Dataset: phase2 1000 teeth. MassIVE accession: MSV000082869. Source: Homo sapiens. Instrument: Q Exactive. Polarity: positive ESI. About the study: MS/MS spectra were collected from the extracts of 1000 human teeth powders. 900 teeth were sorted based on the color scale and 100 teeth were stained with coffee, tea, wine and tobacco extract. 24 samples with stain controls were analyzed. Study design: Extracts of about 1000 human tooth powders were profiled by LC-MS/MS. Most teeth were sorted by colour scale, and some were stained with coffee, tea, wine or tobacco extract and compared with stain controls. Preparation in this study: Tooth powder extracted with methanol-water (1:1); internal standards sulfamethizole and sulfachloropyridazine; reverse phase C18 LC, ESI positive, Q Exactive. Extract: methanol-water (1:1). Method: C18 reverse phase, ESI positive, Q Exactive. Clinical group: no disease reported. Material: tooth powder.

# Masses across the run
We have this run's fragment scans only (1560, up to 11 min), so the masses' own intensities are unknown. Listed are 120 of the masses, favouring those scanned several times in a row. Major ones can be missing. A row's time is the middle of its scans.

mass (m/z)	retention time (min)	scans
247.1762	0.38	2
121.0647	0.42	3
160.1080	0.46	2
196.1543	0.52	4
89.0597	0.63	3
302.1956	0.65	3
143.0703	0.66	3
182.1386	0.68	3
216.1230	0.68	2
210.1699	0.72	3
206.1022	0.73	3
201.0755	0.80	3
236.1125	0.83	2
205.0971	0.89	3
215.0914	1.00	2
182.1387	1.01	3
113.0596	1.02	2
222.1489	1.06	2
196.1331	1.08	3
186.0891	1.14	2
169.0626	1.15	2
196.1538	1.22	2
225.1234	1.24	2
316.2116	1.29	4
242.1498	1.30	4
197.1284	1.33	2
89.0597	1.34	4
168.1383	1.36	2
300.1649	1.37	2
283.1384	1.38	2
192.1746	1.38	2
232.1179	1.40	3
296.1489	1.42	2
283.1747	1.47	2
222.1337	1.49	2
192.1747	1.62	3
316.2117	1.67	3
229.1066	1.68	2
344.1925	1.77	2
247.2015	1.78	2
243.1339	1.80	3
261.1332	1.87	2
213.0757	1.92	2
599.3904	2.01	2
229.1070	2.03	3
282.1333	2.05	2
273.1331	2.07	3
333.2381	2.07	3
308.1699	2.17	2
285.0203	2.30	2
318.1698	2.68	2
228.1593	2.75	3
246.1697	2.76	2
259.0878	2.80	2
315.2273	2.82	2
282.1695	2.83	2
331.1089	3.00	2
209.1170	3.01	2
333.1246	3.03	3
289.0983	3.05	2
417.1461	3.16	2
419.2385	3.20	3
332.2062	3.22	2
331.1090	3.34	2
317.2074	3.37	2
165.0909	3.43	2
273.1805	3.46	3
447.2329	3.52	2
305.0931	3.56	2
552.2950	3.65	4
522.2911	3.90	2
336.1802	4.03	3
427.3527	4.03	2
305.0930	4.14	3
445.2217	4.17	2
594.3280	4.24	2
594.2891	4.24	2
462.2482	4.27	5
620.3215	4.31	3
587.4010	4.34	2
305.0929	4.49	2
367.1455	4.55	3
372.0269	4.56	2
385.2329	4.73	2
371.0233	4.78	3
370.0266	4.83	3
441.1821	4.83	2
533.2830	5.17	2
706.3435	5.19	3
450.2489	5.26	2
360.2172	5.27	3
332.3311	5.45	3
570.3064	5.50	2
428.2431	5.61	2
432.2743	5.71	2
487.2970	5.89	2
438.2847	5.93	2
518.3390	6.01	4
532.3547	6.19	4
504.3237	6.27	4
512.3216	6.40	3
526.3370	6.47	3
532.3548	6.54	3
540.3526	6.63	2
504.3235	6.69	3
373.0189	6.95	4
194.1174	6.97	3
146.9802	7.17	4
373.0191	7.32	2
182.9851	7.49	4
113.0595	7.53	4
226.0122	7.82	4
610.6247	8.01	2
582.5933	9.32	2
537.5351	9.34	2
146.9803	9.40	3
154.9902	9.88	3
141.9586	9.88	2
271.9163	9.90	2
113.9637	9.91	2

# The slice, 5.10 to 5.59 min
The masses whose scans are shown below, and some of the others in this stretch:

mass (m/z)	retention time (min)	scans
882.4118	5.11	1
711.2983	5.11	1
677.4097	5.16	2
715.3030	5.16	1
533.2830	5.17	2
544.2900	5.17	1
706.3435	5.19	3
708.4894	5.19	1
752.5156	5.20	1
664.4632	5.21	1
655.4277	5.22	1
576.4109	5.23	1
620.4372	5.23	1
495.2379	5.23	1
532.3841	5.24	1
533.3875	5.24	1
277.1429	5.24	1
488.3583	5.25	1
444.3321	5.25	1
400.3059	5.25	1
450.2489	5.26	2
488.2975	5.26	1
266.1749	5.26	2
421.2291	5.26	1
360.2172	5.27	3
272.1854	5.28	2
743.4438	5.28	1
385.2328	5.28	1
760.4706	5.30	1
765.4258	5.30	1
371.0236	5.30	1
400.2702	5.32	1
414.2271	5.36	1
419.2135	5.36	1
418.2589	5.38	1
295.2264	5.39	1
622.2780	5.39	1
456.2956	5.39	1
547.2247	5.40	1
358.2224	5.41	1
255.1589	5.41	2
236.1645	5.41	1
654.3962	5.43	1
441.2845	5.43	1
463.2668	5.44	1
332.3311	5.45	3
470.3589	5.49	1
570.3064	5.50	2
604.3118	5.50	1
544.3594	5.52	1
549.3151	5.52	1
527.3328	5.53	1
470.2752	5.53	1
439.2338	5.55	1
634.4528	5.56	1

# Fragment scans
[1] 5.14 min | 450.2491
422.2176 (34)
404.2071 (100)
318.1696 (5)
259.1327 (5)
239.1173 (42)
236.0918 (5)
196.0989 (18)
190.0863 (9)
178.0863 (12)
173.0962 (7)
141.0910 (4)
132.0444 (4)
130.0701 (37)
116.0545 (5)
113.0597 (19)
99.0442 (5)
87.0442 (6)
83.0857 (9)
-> Precursor loses C2H4 to 422.2176, C2H6O to 404.2071. Low-mass fragments fit 113.0597 C6H9O2+, 87.0442 C4H7O2+, 83.0857 C6H11+.

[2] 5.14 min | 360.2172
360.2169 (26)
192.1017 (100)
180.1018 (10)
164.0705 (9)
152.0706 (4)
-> Ion formula C21H30NO4+; adduct and structure open.
Peak assignments:
- 360.2169: C21H30NO4+ precursor
- 192.1017: C11H14NO2+
- 180.1018: C10H14NO2+
- 164.0705: C9H10NO2+

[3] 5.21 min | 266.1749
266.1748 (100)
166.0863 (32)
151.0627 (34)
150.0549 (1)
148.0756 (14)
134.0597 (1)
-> Likely formula C15H23NO3 ([M+H]+, ion C15H24NO3+). Class: Benzene and substituted derivatives.
Peak assignments:
- 266.1748: C15H24NO3+ precursor
- 166.0863: C9H12NO2+
- 151.0627: C8H9NO2+•
- 148.0756: C9H10NO+
Structure candidates for C15H23NO3 [M+H]+, most likely first:
- 2-butoxyethyl 4-(dimethylamino)benzoate, CCCCOCCOC(=O)c1ccc(N(C)C)cc1 0.46
- 6-hydroxyhexyl 4-(dimethylamino)benzoate, CN(C)c1ccc(C(=O)OCCCCCCO)cc1 0.23
- something else 0.31

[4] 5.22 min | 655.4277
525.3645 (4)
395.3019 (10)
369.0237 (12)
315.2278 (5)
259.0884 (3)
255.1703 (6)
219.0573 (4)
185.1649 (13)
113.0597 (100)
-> Low-mass fragments fit 113.0597 C6H9O2+. Tentative formulas, best first: C33H59N4O9+, score 0.44.

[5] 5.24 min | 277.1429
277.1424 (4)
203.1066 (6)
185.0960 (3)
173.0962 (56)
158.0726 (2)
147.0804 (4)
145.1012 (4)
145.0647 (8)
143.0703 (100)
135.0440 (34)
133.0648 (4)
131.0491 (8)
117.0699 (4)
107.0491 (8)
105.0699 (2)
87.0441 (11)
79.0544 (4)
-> Best ion formula, uncertain: C16H21O4+.
Peak assignments:
- 277.1424: C16H21O4+ precursor
- 203.1066: C13H15O2+
- 173.0962: C12H13O+
- 145.0647: C10H9O+
- 143.0703: C7H11O3+
- 135.0440: C8H7O2+
- 131.0491: C9H7O+
- 107.0491: C7H7O+
- 87.0441: C4H7O2+
Structure candidates for C16H20O4 [M+H]+, most likely first:
- C=C(C)C(=O)OCC(O)COc1ccc2c(c1)C2CC 0.08
- C=CCc1ccccc1OCC(O)COC(=O)C(=C)C (in silico) 0.04
- something else 0.88

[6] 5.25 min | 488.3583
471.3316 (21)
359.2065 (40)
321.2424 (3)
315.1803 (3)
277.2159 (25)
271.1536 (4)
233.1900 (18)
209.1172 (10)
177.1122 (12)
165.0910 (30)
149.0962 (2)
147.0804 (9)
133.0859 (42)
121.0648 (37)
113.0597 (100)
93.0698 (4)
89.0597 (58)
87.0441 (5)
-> [M+NH4]+ of C26H46O7, probably CC(C)(C)CC(C)(C)c1ccc(OCCOCCOCCOCCOCCOCCO)cc1. Class: Benzene and substituted derivatives.
Peak assignments:
- 471.3316: C26H47O7+
- 359.2065: C18H31O7+ (*c1ccc(OCCOCCOCCOCCOCCOCCO)cc1)
- 233.1900: C16H25O+ (*CCOc1ccc(C(C)(C)CC(C)(C)C)cc1)
- 209.1172: C12H17O3+
- 165.0910: C10H13O2+
- 147.0804: C10H11O+
- 121.0648: C8H9O+
- 113.0597: C6H9O2+
- 93.0698: C7H9+
- 87.0441: C4H7O2+
Structure candidates for C26H46O7 [M+NH4]+, most likely first:
- CC(C)(C)CC(C)(C)c1ccc(OCCOCCOCCOCCOCCOCCO)cc1 0.73
- something else 0.27

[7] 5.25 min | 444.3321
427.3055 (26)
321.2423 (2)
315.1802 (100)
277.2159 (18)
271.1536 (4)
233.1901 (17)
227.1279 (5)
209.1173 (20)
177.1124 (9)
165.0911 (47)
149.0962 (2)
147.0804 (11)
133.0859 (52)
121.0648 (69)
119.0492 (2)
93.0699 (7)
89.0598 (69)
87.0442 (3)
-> [M+NH4]+ of C24H42O6, probably CC(C)(C)CC(C)(C)c1ccc(OCCOCCOCCOCCOCCO)cc1. Class: Benzene and substituted derivatives.
Peak assignments:
- 427.3055: C24H43O6+
- 315.1802: C16H27O6+ (*c1ccc(OCCOCCOCCOCCOCCO)cc1)
- 233.1901: C16H25O+ (*CCOc1ccc(C(C)(C)CC(C)(C)C)cc1)
- 227.1279: C12H19O4+
- 209.1173: C12H17O3+
- 165.0911: C10H13O2+
- 147.0804: C10H11O+
- 121.0648: C8H9O+
- 93.0699: C7H9+
Structure candidates for C24H42O6 [M+NH4]+, most likely first:
- CC(C)(C)CC(C)(C)c1ccc(OCCOCCOCCOCCOCCO)cc1 0.77
- something else 0.23

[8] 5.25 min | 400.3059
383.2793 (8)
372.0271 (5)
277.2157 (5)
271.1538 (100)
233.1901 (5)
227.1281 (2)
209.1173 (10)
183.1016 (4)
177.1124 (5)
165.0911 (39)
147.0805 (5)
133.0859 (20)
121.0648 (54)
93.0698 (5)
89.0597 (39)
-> [M+NH4]+ of C22H38O5, probably Triton X-45(n=4), CC(C)(C)CC(C)(C)c1ccc(OCCOCCOCCOCCO)cc1. Class: Benzene and substituted derivatives.
Peak assignments:
- 383.2793: C22H39O5+
- 271.1538: C14H23O5+ (*c1ccc(OCCOCCOCCOCCO)cc1)
- 209.1173: C12H17O3+
- 165.0911: C10H13O2+
- 147.0805: C10H11O+
- 121.0648: C8H9O+
- 93.0698: C7H9+
Structure candidates for C22H38O5 [M+NH4]+, most likely first:
- Triton X-45(n=4), CC(C)(C)CC(C)(C)c1ccc(OCCOCCOCCOCCO)cc1 0.79
- something else 0.21

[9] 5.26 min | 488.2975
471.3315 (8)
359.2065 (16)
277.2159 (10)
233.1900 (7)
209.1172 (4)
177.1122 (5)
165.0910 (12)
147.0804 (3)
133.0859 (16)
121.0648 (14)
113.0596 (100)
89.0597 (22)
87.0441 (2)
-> Low-mass fragments fit 133.0859 C6H13O3+, 121.0648 C8H9O+, 113.0596 C6H9O2+, 89.0597 C4H9O2+. Commonly read as 133.0859 (polyethylene glycol unit), 89.0597 (polyethylene glycol unit), though other structures fit. Tentative formulas, best first: C21H47NO9P+, score 0.40.

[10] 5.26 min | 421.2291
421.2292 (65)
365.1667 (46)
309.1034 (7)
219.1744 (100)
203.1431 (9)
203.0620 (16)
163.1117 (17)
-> Ion formula C27H34O2P+; adduct and structure open.

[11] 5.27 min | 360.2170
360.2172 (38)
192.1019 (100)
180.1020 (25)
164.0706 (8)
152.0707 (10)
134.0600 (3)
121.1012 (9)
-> Ion formula C21H30NO4+; adduct and structure open.
Peak assignments:
- 360.2172: C21H30NO4+ precursor
- 192.1019: C11H14NO2+
- 180.1020: C10H14NO2+
- 164.0706: C9H10NO2+
- 152.0707: C8H10NO2+
- 121.1012: C9H13+

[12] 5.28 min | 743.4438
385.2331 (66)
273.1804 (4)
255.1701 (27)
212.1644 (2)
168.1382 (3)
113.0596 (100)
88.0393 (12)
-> Low-mass fragments fit 113.0596 C6H9O2+, 88.0393 C3H6NO2+. Tentative formulas, best first: C36H63N4O12+, score 0.16.

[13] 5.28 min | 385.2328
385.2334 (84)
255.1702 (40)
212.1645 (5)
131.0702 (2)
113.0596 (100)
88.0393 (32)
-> [M+H]+ of C19H32N2O6; a weak lead is C=C(C)C(=O)OCCOC(=O)NC1CC(C)(C)CC(C)(CNC(=O)OC)C1 or something close to it. Class: Carboxylic acids and derivatives.
Peak assignments:
- 385.2334: C19H33N2O6+ precursor
- 255.1702: C13H23N2O3+
- 212.1645: C12H22NO2+
- 113.0596: C6H9O2+
- 88.0393: C3H6NO2+
Structure candidates for C19H32N2O6 [M+H]+, most likely first:
- C=C(C)C(=O)OCCOC(=O)NC1CC(C)(C)CC(C)(CNC(=O)OC)C1 0.41
- C=C(C)C(=O)OCCOC(=O)NCC1(C)CC(NC(=O)OC)CC(C)(C)C1 (in silico) 0.08
- something else 0.51

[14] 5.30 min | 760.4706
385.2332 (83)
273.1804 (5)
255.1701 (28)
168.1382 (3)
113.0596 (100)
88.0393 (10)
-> Low-mass fragments fit 113.0596 C6H9O2+, 88.0393 C3H6NO2+.

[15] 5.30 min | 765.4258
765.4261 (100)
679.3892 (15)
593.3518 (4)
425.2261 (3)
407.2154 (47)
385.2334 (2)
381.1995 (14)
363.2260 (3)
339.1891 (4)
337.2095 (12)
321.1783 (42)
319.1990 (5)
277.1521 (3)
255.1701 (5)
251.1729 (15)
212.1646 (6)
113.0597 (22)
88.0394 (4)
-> Low-mass fragments fit 113.0597 C6H9O2+, 88.0394 C3H6NO2+.

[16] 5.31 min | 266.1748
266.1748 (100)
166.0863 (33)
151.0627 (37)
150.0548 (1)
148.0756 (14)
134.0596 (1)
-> Likely formula C15H23NO3 ([M+H]+, ion C15H24NO3+). Class: Benzene and substituted derivatives.
Peak assignments:
- 266.1748: C15H24NO3+ precursor
- 166.0863: C9H12NO2+
- 151.0627: C8H9NO2+•
- 148.0756: C9H10NO+
Structure candidates for C15H23NO3 [M+H]+, most likely first:
- 2-butoxyethyl 4-(dimethylamino)benzoate, CCCCOCCOC(=O)c1ccc(N(C)C)cc1 0.46
- 6-hydroxyhexyl 4-(dimethylamino)benzoate, CN(C)c1ccc(C(=O)OCCCCCCO)cc1 0.23
- something else 0.31

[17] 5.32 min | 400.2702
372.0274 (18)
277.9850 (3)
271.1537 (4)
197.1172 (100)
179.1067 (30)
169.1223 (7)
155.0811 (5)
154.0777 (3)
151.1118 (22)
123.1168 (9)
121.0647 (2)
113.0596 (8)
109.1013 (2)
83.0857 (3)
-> Low-mass fragments fit 169.1223 C10H17O2+, 151.1118 C10H15O+, 123.1168 C9H15+, 113.0596 C6H9O2+. Tentative formulas, best first: C21H38NO6+, score 0.36.

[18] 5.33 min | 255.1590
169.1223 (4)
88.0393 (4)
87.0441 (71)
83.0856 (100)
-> Likely formula C14H22O4 ([M+H]+, ion C14H23O4+).
Peak assignments:
- 87.0441: C4H7O2+
- 83.0856: C6H11+
Structure candidates for C14H22O4 [M+H]+, most likely first:
- 6-(2-methylprop-2-enoyloxy)hexyl 2-methylprop-2-enoate, C=C(C)C(=O)OCCCCCCOC(=O)C(=C)C 0.49
- 6-but-2-enoyloxyhexyl but-2-enoate, CC=CC(=O)OCCCCCCOC(=O)C=CC 0.04
- something else 0.47

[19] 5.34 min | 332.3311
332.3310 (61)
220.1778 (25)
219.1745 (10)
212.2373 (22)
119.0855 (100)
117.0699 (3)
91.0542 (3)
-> [M]+ of C23H42N; probably dodecyl-[(4-ethylphenyl)methyl]-dimethylazanium, CCCCCCCCCCCC[N+](C)(C)Cc1ccc(CC)cc1 or a near isomer. Class: Benzene and substituted derivatives.
Peak assignments:
- 332.3310: C23H42N+ precursor
- 212.2373: C14H30N+
- 119.0855: C9H11+

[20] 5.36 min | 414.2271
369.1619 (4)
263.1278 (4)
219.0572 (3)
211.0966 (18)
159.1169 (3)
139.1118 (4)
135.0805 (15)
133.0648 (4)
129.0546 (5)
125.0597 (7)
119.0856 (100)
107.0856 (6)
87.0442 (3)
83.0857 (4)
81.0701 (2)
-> Likely formula C24H28O5 ([M+NH4]+, ion C24H32NO5+).
Peak assignments:
- 211.0966: C11H15O4+
- 139.1118: C9H15O+
- 135.0805: C9H11O+
- 129.0546: C6H9O3+
- 125.0597: C7H9O2+
- 119.0856: C9H11+
- 107.0856: C8H11+
- 83.0857: C6H11+

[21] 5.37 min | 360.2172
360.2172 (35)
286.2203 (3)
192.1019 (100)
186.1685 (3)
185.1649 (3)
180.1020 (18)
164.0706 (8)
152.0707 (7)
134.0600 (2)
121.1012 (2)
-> Ion formula C21H30NO4+; adduct and structure open.
Peak assignments:
- 360.2172: C21H30NO4+ precursor
- 192.1019: C11H14NO2+
- 180.1020: C10H14NO2+
- 164.0706: C9H10NO2+
- 152.0707: C8H10NO2+

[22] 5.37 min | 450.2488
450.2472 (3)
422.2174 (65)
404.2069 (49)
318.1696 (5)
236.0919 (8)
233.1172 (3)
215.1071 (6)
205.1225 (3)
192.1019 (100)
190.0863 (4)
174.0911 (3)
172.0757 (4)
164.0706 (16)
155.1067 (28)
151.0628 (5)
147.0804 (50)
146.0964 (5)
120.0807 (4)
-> Best ion formula, uncertain: C24H36NO7+.
Peak assignments:
- 450.2472: C24H36NO7+ precursor
- 422.2174: C22H32NO7+
- 404.2069: C22H30NO6+
- 318.1696: C18H24NO4+
- 236.0919: C12H14NO4+
- 215.1071: C14H15O2+
- 192.1019: C11H14NO2+
- 172.0757: C11H10NO+
- 164.0706: C9H10NO2+
- 155.1067: C9H15O2+
- 147.0804: C10H11O+
- 146.0964: C10H12N+

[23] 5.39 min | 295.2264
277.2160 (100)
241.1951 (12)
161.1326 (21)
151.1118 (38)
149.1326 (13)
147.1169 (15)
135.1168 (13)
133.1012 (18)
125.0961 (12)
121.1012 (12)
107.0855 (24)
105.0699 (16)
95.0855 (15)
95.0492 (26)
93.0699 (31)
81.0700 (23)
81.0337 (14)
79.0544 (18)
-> A weak lead: FA 18:3;O, C18H30O3, [M+H]+.
Peak assignments:
- 277.2160: C18H29O2+
- 241.1951: C18H25+
- 161.1326: C12H17+
- 151.1118: C10H15O+
- 149.1326: C11H17+
- 147.1169: C11H15+
- 135.1168: C10H15+
- 133.1012: C10H13+
- 125.0961: C8H13O+
- 121.1012: C9H13+
- 107.0855: C8H11+
- 105.0699: C8H9+
- 95.0855: C7H11+
- 95.0492: C6H7O+
- 93.0699: C7H9+
- 81.0700: C6H9+
- 81.0337: C5H5O+
- 79.0544: C6H7+

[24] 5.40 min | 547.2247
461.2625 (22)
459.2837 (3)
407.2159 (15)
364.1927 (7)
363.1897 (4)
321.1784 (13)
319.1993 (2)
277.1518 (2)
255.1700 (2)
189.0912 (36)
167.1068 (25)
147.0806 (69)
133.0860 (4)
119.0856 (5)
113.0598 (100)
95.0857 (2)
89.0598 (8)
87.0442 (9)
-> Low-mass fragments fit 119.0856 C9H11+, 113.0598 C6H9O2+, 89.0598 C4H9O2+, 87.0442 C4H7O2+.

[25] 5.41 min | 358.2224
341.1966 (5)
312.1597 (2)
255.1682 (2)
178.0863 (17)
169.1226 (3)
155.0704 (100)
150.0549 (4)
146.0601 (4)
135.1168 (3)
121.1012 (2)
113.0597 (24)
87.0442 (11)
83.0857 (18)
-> Best ion formula, uncertain: C18H32NO6+.
Peak assignments:
- 341.1966: C18H29O6+
- 178.0863: C10H12NO2+
- 155.0704: C8H11O3+
- 150.0549: C8H8NO2+
- 113.0597: C6H9O2+
- 87.0442: C4H7O2+
- 83.0857: C6H11+

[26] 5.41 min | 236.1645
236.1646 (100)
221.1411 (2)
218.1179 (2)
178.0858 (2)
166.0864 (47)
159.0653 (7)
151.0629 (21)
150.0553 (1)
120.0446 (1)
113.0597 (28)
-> Tentatively Padimate A, CCCCCOC(=O)c1ccc(N(C)C)cc1 (C14H21NO2, [M+H]+). Class: Benzene and substituted derivatives.
Peak assignments:
- 236.1646: C14H22NO2+ precursor
- 178.0858: C10H12NO2+
- 166.0864: C9H12NO2+
- 151.0629: C8H9NO2+•
- 113.0597: C6H9O2+
Structure candidates for C14H21NO2 [M+H]+, most likely first:
- Padimate A, CCCCCOC(=O)c1ccc(N(C)C)cc1 0.75
- 3-methylbutyl 3-(dimethylamino)benzoate, CC(C)CCOC(=O)c1cccc(N(C)C)c1 0.04
- something else 0.21

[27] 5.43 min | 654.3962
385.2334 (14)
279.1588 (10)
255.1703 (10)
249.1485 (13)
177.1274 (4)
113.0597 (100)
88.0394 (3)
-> Best ion formula, uncertain: C33H56N3O10+. Class: Carboxylic acids and derivatives.
Peak assignments:
- 385.2334: C19H33N2O6+
- 279.1588: C16H23O4+
- 255.1703: C13H23N2O3+
- 249.1485: C15H21O3+
- 177.1274: C12H17O+
- 113.0597: C6H9O2+

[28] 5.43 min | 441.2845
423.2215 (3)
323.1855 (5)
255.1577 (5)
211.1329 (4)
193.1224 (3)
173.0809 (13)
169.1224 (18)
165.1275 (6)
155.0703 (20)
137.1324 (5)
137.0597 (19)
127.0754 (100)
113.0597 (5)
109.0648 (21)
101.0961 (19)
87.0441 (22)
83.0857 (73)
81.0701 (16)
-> Best ion formula, uncertain: C24H41O7+.
Peak assignments:
- 323.1855: C18H27O5+
- 173.0809: C8H13O4+
- 169.1224: C10H17O2+
- 165.1275: C11H17O+
- 155.0703: C8H11O3+
- 137.1324: C10H17+
- 137.0597: C8H9O2+
- 127.0754: C7H11O2+
- 113.0597: C6H9O2+
- 109.0648: C7H9O+
- 101.0961: C6H13O+
- 87.0441: C4H7O2+
- 83.0857: C6H11+
- 81.0701: C6H9+
Structure candidates for C24H40O7 [M+H]+, most likely first:
- CCC(C)OC(=O)C1CCC(OC(=O)C2CCC(OCOC(=O)C(C)CC)CC2)CC1 0.38
- something else 0.62

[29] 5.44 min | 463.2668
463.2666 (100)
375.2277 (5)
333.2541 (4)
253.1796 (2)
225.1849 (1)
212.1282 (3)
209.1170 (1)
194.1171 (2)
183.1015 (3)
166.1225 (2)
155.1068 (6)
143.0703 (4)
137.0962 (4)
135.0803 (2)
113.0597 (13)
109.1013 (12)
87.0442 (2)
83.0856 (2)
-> Best ion formula, uncertain: C24H40NaO7+. Another ion of the same compound would help confirm this.
Peak assignments:
- 463.2666: C24H40NaO7+ precursor
- 253.1796: C15H25O3+
- 225.1849: C14H25O2+
- 209.1170: C12H17O3+
- 183.1015: C10H15O3+
- 155.1068: C9H15O2+
- 143.0703: C7H11O3+
- 137.0962: C9H13O+
- 135.0803: C9H11O+
- 113.0597: C6H9O2+
- 109.1013: C8H13+
- 87.0442: C4H7O2+
- 83.0856: C6H11+

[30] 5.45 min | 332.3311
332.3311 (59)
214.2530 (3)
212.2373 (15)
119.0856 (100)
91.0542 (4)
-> Ion formula C23H42N+; adduct and structure open. Class: Benzene and substituted derivatives.
Peak assignments:
- 332.3311: C23H42N+ precursor
- 212.2373: C14H30N+
- 119.0856: C9H11+

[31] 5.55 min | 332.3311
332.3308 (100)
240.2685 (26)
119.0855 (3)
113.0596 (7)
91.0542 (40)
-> Benzyl-dimethyl-tetradecylammonium, CCCCCCCCCCCCCC[N+](C)(C)Cc1ccccc1 or a close isomer (C23H42N, [M]+). Class: Benzene and substituted derivatives.
Peak assignments:
- 332.3308: C23H42N+ precursor
- 240.2685: C16H34N+
- 119.0855: C9H11+
- 91.0542: C7H7+

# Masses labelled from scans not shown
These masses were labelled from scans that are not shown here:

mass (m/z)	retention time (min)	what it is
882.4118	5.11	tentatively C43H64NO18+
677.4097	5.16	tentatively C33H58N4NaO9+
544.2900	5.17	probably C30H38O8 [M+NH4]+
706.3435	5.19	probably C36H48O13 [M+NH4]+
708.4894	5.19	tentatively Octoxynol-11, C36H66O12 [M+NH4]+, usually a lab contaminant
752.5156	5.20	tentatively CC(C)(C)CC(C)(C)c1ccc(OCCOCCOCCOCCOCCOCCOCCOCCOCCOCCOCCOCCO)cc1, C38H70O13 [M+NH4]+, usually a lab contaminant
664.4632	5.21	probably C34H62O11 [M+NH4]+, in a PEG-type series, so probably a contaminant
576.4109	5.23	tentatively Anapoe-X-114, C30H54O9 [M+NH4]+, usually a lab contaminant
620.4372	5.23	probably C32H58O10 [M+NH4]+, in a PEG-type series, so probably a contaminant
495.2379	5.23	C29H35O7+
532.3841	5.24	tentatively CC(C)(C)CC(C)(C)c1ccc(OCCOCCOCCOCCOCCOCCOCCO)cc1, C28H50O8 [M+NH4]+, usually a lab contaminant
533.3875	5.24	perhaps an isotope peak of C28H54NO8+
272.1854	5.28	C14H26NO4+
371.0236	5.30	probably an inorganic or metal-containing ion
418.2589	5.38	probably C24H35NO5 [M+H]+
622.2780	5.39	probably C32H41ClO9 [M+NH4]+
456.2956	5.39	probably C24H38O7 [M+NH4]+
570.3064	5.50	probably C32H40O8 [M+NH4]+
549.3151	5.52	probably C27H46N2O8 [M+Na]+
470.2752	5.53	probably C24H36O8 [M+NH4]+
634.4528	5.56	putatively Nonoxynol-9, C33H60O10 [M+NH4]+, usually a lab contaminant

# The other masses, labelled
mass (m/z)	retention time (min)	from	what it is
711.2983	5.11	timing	probably [M+Na]+ of the molecule that gives 706.3435 (C36H48O13)
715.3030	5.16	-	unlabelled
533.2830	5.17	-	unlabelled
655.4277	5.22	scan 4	unlabelled
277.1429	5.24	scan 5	tentatively C16H21O4+
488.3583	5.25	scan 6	likely CC(C)(C)CC(C)(C)c1ccc(OCCOCCOCCOCCOCCOCCO)cc1, C26H46O7 [M+NH4]+, usually a lab contaminant
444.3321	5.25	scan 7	likely CC(C)(C)CC(C)(C)c1ccc(OCCOCCOCCOCCOCCO)cc1, C24H42O6 [M+NH4]+, usually a lab contaminant
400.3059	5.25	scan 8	likely Triton X-45(n=4), C22H38O5 [M+NH4]+, usually a lab contaminant
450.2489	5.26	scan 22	tentatively C24H36NO7+
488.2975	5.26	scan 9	unlabelled
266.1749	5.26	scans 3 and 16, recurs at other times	probably C15H23NO3 [M+H]+ (perhaps background, or a peak's tail)
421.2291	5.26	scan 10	probably C27H34O2P+
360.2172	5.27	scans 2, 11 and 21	C21H30NO4+
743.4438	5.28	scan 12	unlabelled
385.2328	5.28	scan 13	tentatively C=C(C)C(=O)OCCOC(=O)NC1CC(C)(C)CC(C)(CNC(=O)OC)C1 or an isomer, C19H32N2O6 [M+H]+, usually a lab contaminant
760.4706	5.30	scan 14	unlabelled
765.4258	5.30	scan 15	unlabelled
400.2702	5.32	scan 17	unlabelled
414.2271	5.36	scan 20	probably C24H28O5 [M+NH4]+
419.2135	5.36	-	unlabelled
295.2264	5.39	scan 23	tentatively FA 18:3;O, C18H30O3 [M+H]+
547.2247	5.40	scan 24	unlabelled
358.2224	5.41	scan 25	tentatively C18H32NO6+
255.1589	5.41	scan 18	probably C14H22O4 [M+H]+
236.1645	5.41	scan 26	tentatively Padimate A, C14H21NO2 [M+H]+
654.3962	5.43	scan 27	tentatively C33H56N3O10+
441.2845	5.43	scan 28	tentatively C24H41O7+
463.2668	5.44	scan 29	tentatively C24H40NaO7+
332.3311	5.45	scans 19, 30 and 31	likely dodecyl-[(4-ethylphenyl)methyl]-dimethylazanium or an isomer, C23H42N [M]+, usually a lab contaminant
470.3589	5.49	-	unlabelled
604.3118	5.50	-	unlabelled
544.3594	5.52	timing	probably [M+NH4]+ of the molecule that gives 549.3151 (C27H46N2O8)
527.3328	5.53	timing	probably [M+H]+ of the molecule that gives 549.3151 (C27H46N2O8)
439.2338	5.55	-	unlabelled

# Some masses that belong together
- At 5.19 min, 2 masses probably come from one molecule, C36H48O13: 706.3435 [M+NH4]+ and 711.2983 [M+Na]+.
- At 5.52 min, 3 masses probably come from one molecule, C27H46N2O8: 549.3151 [M+Na]+, 527.3328 [M+H]+ and 544.3594 [M+NH4]+.